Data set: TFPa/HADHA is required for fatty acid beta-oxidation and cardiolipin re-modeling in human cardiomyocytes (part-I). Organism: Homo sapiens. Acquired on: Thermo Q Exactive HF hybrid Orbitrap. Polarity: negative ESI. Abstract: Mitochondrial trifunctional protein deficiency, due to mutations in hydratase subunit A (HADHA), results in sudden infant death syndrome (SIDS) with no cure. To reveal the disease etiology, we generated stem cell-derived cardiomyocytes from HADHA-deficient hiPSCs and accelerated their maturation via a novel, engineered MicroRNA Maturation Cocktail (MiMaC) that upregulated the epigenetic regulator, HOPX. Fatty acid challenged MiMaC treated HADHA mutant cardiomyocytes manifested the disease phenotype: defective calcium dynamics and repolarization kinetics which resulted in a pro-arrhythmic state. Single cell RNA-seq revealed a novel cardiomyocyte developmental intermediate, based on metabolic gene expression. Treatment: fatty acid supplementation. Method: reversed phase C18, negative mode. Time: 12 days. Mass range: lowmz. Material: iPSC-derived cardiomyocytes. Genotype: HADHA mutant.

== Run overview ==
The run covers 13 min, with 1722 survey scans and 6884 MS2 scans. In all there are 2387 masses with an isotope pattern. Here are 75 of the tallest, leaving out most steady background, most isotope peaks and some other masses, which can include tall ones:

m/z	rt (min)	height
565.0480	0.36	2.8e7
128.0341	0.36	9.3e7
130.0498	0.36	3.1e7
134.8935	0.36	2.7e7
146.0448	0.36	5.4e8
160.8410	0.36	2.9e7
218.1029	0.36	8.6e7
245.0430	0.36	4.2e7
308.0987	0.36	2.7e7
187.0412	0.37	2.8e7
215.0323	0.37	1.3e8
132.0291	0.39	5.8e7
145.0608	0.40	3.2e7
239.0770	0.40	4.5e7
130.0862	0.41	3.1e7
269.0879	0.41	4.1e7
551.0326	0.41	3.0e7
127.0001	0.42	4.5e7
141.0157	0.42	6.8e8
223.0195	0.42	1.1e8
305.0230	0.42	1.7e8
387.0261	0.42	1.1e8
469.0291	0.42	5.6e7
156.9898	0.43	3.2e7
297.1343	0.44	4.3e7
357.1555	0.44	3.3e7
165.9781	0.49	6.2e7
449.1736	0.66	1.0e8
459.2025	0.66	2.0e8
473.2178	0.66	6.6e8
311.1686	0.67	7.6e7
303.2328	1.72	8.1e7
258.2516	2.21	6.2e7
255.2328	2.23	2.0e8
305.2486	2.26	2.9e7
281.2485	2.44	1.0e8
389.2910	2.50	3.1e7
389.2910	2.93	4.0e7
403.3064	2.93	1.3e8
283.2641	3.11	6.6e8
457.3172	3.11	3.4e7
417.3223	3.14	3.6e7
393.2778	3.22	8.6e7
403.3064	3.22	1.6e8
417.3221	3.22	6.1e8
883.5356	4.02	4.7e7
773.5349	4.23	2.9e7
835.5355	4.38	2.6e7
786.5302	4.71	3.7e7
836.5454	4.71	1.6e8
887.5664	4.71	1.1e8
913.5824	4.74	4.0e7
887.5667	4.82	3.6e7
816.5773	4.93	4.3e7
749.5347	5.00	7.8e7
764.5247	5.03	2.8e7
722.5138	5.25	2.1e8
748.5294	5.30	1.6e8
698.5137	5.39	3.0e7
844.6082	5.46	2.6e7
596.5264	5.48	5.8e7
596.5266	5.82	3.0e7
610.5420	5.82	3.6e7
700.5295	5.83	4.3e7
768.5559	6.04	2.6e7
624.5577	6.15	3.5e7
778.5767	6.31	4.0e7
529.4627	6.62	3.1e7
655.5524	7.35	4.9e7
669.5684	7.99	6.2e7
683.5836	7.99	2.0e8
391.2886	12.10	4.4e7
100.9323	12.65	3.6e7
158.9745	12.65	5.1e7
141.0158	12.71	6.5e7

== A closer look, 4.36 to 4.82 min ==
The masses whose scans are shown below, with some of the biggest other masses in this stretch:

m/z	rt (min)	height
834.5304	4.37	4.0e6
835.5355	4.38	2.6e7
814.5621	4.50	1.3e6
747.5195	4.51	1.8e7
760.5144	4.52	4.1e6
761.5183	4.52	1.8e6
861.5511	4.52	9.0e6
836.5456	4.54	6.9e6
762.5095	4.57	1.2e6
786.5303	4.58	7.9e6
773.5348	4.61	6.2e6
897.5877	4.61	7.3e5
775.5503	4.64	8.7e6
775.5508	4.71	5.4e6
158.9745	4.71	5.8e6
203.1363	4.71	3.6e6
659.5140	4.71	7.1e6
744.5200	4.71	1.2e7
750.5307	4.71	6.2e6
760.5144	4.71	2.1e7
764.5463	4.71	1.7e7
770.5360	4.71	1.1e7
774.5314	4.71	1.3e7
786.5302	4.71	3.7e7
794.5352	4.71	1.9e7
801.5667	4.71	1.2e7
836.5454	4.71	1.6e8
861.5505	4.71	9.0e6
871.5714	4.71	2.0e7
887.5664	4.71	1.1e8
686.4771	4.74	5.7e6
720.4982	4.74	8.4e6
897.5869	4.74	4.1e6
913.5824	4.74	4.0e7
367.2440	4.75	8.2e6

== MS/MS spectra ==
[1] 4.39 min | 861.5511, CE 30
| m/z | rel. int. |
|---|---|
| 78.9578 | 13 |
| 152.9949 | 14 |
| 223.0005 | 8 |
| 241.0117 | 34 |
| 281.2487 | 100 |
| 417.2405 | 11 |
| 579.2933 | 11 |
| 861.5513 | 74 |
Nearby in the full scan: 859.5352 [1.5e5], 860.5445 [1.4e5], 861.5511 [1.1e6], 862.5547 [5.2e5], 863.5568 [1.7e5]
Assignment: phosphatidylinositol; PI 18:1_18:1; C45H83O13P; [M-H]-. Double-bond positions are not determined.
Peak assignments: 861.5513 = C45H82O13P- precursor; 579.2933 = C27H48O11P-; 417.2405 = C21H38O6P-; 281.2487 = C18H33O2-; 241.0117 = C6H10O8P-; 223.0005 = C6H8O7P-; 152.9949 = C3H6O5P-

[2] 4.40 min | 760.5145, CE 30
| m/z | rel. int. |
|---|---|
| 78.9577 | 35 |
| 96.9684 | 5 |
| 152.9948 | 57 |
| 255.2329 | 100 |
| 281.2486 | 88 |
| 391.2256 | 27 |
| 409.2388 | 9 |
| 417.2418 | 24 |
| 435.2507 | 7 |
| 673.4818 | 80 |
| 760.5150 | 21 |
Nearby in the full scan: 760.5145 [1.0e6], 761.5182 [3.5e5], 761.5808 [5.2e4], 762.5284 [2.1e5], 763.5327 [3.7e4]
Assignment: Fragments are those of a phosphatidylserine. Mass fits PS 16:0_18:1, C40H76NO10P, as [M-H]-.
Peak assignments: 760.5150 = C40H75NO10P- precursor; 673.4818 = C37H70O8P-; 435.2507 = C21H40O7P-; 417.2418 = C21H38O6P-; 409.2388 = C26H33O4-; 391.2256 = C19H36O6P-; 281.2486 = C18H33O2-; 255.2329 = C16H31O2-; 152.9948 = C3H6O5P-

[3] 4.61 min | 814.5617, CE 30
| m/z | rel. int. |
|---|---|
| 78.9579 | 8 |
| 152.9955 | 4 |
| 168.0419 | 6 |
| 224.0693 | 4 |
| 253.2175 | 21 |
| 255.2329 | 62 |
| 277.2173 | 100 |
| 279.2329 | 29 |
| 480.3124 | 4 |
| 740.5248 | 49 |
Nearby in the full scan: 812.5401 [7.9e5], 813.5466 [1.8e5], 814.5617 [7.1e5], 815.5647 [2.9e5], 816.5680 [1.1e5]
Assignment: Lipid: PC 34:3 (C42H78NO8P, [M+CH3COO]-).
Peak assignments: 740.5248 = C41H75NO8P-; 279.2329 = C18H31O2-; 277.2173 = C18H29O2-; 255.2329 = C16H31O2-; 253.2175 = C16H29O2-; 224.0693 = C7H15NO5P-; 152.9955 = C3H6O5P-

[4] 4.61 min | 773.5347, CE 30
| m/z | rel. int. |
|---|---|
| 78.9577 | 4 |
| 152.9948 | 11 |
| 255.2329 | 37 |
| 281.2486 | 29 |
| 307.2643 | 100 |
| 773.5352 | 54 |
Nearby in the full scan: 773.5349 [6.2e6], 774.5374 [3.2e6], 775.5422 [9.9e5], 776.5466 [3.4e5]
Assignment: Fragments are those of a phosphatidylglycerol (or its isomer BMP). Mass fits PG 36:2, C42H79O10P, as [M-H]-.
Peak assignments: 773.5352 = C42H78O10P- precursor; 307.2643 = C20H35O2-; 281.2486 = C18H33O2-; 255.2329 = C16H31O2-; 152.9948 = C3H6O5P-

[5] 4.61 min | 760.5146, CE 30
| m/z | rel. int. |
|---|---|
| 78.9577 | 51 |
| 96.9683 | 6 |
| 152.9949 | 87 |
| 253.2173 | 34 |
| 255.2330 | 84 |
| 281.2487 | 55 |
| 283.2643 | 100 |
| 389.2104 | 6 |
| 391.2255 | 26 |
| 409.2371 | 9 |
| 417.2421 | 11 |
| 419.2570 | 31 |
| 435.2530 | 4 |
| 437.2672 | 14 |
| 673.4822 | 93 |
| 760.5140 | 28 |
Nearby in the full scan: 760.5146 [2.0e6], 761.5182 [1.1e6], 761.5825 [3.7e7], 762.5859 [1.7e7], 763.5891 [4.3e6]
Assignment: Fragments are those of a phosphatidylserine. Mass fits PS 34:1, C40H76NO10P, as [M-H]-.
Peak assignments: 760.5140 = C40H75NO10P- precursor; 673.4822 = C37H70O8P-; 437.2672 = C21H42O7P-; 419.2570 = C21H40O6P-; 391.2255 = C19H36O6P-; 389.2104 = C19H34O6P-; 283.2643 = C18H35O2-; 281.2487 = C18H33O2-; 255.2330 = C16H31O2-; 253.2173 = C16H29O2-; 152.9949 = C3H6O5P-

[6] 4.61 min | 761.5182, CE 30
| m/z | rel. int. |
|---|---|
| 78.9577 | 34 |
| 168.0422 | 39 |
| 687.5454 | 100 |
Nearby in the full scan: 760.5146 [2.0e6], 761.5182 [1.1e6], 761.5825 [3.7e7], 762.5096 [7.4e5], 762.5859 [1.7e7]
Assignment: Composition C40H75NO10P-; not identified further. The selected precursor is its M+1 isotope peak. The spectrum may be mixed.

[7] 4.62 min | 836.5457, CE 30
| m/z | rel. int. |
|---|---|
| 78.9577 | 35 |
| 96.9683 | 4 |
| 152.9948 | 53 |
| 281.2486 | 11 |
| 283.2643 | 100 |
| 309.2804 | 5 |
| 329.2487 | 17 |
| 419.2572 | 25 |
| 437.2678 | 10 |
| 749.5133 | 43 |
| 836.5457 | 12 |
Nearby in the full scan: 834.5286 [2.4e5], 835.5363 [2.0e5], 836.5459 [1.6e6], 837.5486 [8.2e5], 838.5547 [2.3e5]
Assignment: Lipid: PS 18:0_22:5 (C46H80NO10P, [M-H]-). Chain lengths come from the fragments; sn-positions and double-bond positions are open.
Peak assignments: 836.5457 = C46H79NO10P- precursor; 749.5133 = C43H74O8P-; 437.2678 = C21H42O7P-; 419.2572 = C21H40O6P-; 329.2487 = C22H33O2-; 309.2804 = C20H37O2-; 283.2643 = C18H35O2-; 281.2486 = C18H33O2-; 152.9948 = C3H6O5P-

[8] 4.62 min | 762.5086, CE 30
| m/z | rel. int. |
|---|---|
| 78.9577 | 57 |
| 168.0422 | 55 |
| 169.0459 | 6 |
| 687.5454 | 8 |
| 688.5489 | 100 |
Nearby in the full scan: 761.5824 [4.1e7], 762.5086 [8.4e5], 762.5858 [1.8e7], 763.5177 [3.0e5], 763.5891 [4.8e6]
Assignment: Tentative composition C43H73NO8P-. The spectrum may be mixed.

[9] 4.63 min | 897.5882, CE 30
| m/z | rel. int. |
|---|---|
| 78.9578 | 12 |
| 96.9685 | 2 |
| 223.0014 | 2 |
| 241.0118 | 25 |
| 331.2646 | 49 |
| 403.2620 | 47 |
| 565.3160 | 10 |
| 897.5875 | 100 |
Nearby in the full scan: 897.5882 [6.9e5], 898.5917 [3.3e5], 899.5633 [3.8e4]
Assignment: Composition C49H86O12P-; not identified further. (p = 0.99). Likely class: Glycerophospholipids.
Peak assignments: 897.5875 = C49H86O12P- precursor; 565.3160 = C27H50O10P-; 403.2620 = C21H40O5P-; 331.2646 = C22H35O2-; 241.0118 = C6H10O8P-; 223.0014 = C6H8O7P-

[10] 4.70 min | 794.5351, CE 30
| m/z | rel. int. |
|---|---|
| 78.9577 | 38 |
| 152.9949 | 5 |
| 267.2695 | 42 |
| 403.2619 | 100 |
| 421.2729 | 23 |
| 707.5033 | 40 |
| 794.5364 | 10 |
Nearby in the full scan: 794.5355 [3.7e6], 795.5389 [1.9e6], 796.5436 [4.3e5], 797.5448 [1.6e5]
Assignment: Tentatively the lipid PS O-38:5 (C44H78NO9P, [M-H]-). (p = 0.55).
Peak assignments: 794.5364 = C44H77NO9P- precursor; 707.5033 = C41H72O7P-; 421.2729 = C21H42O6P-; 403.2619 = C21H40O5P-; 267.2695 = C18H35O-; 152.9949 = C3H6O5P-

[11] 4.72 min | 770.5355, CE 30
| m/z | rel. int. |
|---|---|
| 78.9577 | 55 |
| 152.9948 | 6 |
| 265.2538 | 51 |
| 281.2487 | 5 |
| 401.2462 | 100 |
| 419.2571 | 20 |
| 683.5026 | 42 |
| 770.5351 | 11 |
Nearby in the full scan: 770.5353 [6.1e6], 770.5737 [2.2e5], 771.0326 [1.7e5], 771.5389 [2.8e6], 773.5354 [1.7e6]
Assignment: Likely formula C42H78NO9P ([M-H]-, ion C42H77NO9P-). (p = 0.98). Likely class: Glycerophospholipids.
Peak assignments: 770.5351 = C42H77NO9P- precursor; 683.5026 = C39H72O7P-; 419.2571 = C21H40O6P-; 401.2462 = C21H38O5P-; 281.2487 = C18H33O2-; 265.2538 = C18H33O-

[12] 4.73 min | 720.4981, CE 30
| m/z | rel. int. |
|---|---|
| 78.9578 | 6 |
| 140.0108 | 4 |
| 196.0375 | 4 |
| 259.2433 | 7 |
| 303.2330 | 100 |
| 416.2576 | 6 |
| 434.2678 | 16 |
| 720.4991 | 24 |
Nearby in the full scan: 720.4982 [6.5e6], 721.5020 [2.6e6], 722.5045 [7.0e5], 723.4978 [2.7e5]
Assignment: Tentatively the lipid PE O-36:6 (C41H72NO7P, [M-H]-). (p = 0.61).
Peak assignments: 720.4991 = C41H71NO7P- precursor; 434.2678 = C21H41NO6P-; 416.2576 = C21H39NO5P-; 303.2330 = C20H31O2-; 259.2433 = C19H31-; 196.0375 = C5H11NO5P-

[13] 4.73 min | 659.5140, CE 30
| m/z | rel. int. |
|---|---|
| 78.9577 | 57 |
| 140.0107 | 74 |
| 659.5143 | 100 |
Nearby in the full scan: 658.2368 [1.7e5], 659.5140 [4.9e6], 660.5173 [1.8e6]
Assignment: Composition C36H72N2O6P-; not identified further.

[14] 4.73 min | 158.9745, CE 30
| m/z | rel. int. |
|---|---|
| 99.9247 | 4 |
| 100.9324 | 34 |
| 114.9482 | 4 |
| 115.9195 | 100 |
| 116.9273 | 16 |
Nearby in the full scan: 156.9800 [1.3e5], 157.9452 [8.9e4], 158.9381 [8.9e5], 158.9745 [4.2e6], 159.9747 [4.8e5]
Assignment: Reads as inorganic or metal-containing ion. (p = 0.80)

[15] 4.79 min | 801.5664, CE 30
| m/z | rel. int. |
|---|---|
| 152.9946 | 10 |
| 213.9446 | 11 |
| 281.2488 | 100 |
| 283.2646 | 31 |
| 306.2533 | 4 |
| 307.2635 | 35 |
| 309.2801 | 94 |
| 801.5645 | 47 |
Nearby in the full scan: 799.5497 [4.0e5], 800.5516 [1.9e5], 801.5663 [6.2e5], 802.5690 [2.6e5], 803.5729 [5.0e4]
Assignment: Fragments are those of a phosphatidylglycerol (or its isomer BMP). Mass fits PG 18:1_20:1, C44H83O10P, as [M-H]-.
Peak assignments: 801.5645 = C44H82O10P- precursor; 309.2801 = C20H37O2-; 307.2635 = C20H35O2-; 283.2646 = C18H35O2-; 281.2488 = C18H33O2-

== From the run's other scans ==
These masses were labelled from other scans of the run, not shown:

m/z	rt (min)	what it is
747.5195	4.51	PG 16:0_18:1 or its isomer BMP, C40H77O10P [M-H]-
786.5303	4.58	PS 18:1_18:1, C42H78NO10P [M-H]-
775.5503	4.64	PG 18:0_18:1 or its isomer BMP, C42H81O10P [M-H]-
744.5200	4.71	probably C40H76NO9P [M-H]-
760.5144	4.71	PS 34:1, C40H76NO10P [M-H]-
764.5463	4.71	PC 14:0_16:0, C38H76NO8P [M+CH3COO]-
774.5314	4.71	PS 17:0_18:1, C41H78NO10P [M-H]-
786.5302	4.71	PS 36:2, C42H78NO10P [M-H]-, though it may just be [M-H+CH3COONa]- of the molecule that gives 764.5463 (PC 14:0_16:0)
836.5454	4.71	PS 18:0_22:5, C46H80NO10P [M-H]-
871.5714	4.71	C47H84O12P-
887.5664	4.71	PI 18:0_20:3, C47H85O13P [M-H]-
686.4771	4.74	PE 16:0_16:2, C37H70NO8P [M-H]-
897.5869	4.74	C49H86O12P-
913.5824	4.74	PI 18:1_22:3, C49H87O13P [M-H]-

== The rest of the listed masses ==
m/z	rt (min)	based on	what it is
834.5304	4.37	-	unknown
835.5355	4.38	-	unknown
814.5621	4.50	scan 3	PC 34:3, C42H78NO8P [M+CH3COO]-
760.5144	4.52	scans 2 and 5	PS 16:0_18:1, C40H76NO10P [M-H]-
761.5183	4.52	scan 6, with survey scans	probably an isotope peak of 760.5144
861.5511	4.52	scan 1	PI 18:1_18:1, C45H83O13P [M-H]-
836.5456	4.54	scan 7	PS 18:0_22:5, C46H80NO10P [M-H]-
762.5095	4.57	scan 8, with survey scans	probably an isotope peak of 760.5144, and not the ion that its scan alone suggests
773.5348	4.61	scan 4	PG 36:2 or its isomer BMP, C42H79O10P [M-H]-
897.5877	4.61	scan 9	C49H86O12P-
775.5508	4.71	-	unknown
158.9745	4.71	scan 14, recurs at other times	probably an inorganic or metal-containing ion (perhaps background, or a peak's tail)
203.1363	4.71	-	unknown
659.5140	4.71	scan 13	probably C36H72N2O6P-
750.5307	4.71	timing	probably [M+HCOO]- of the molecule that gives 764.5463 (PC 14:0_16:0)
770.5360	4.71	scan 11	probably C42H78NO9P [M-H]-
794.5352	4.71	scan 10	tentatively PS O-38:5, C44H78NO9P [M-H]-
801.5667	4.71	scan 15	PG 18:1_20:1 or its isomer BMP, C44H83O10P [M-H]-
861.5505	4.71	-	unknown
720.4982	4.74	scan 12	tentatively PE O-36:6, C41H72NO7P [M-H]-
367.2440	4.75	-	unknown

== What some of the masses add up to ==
- At 4.71 min, 2 masses probably come from one molecule, PC 14:0_16:0 (C38H76NO8P): 764.5463 [M+CH3COO]- and 750.5307 [M+HCOO]-.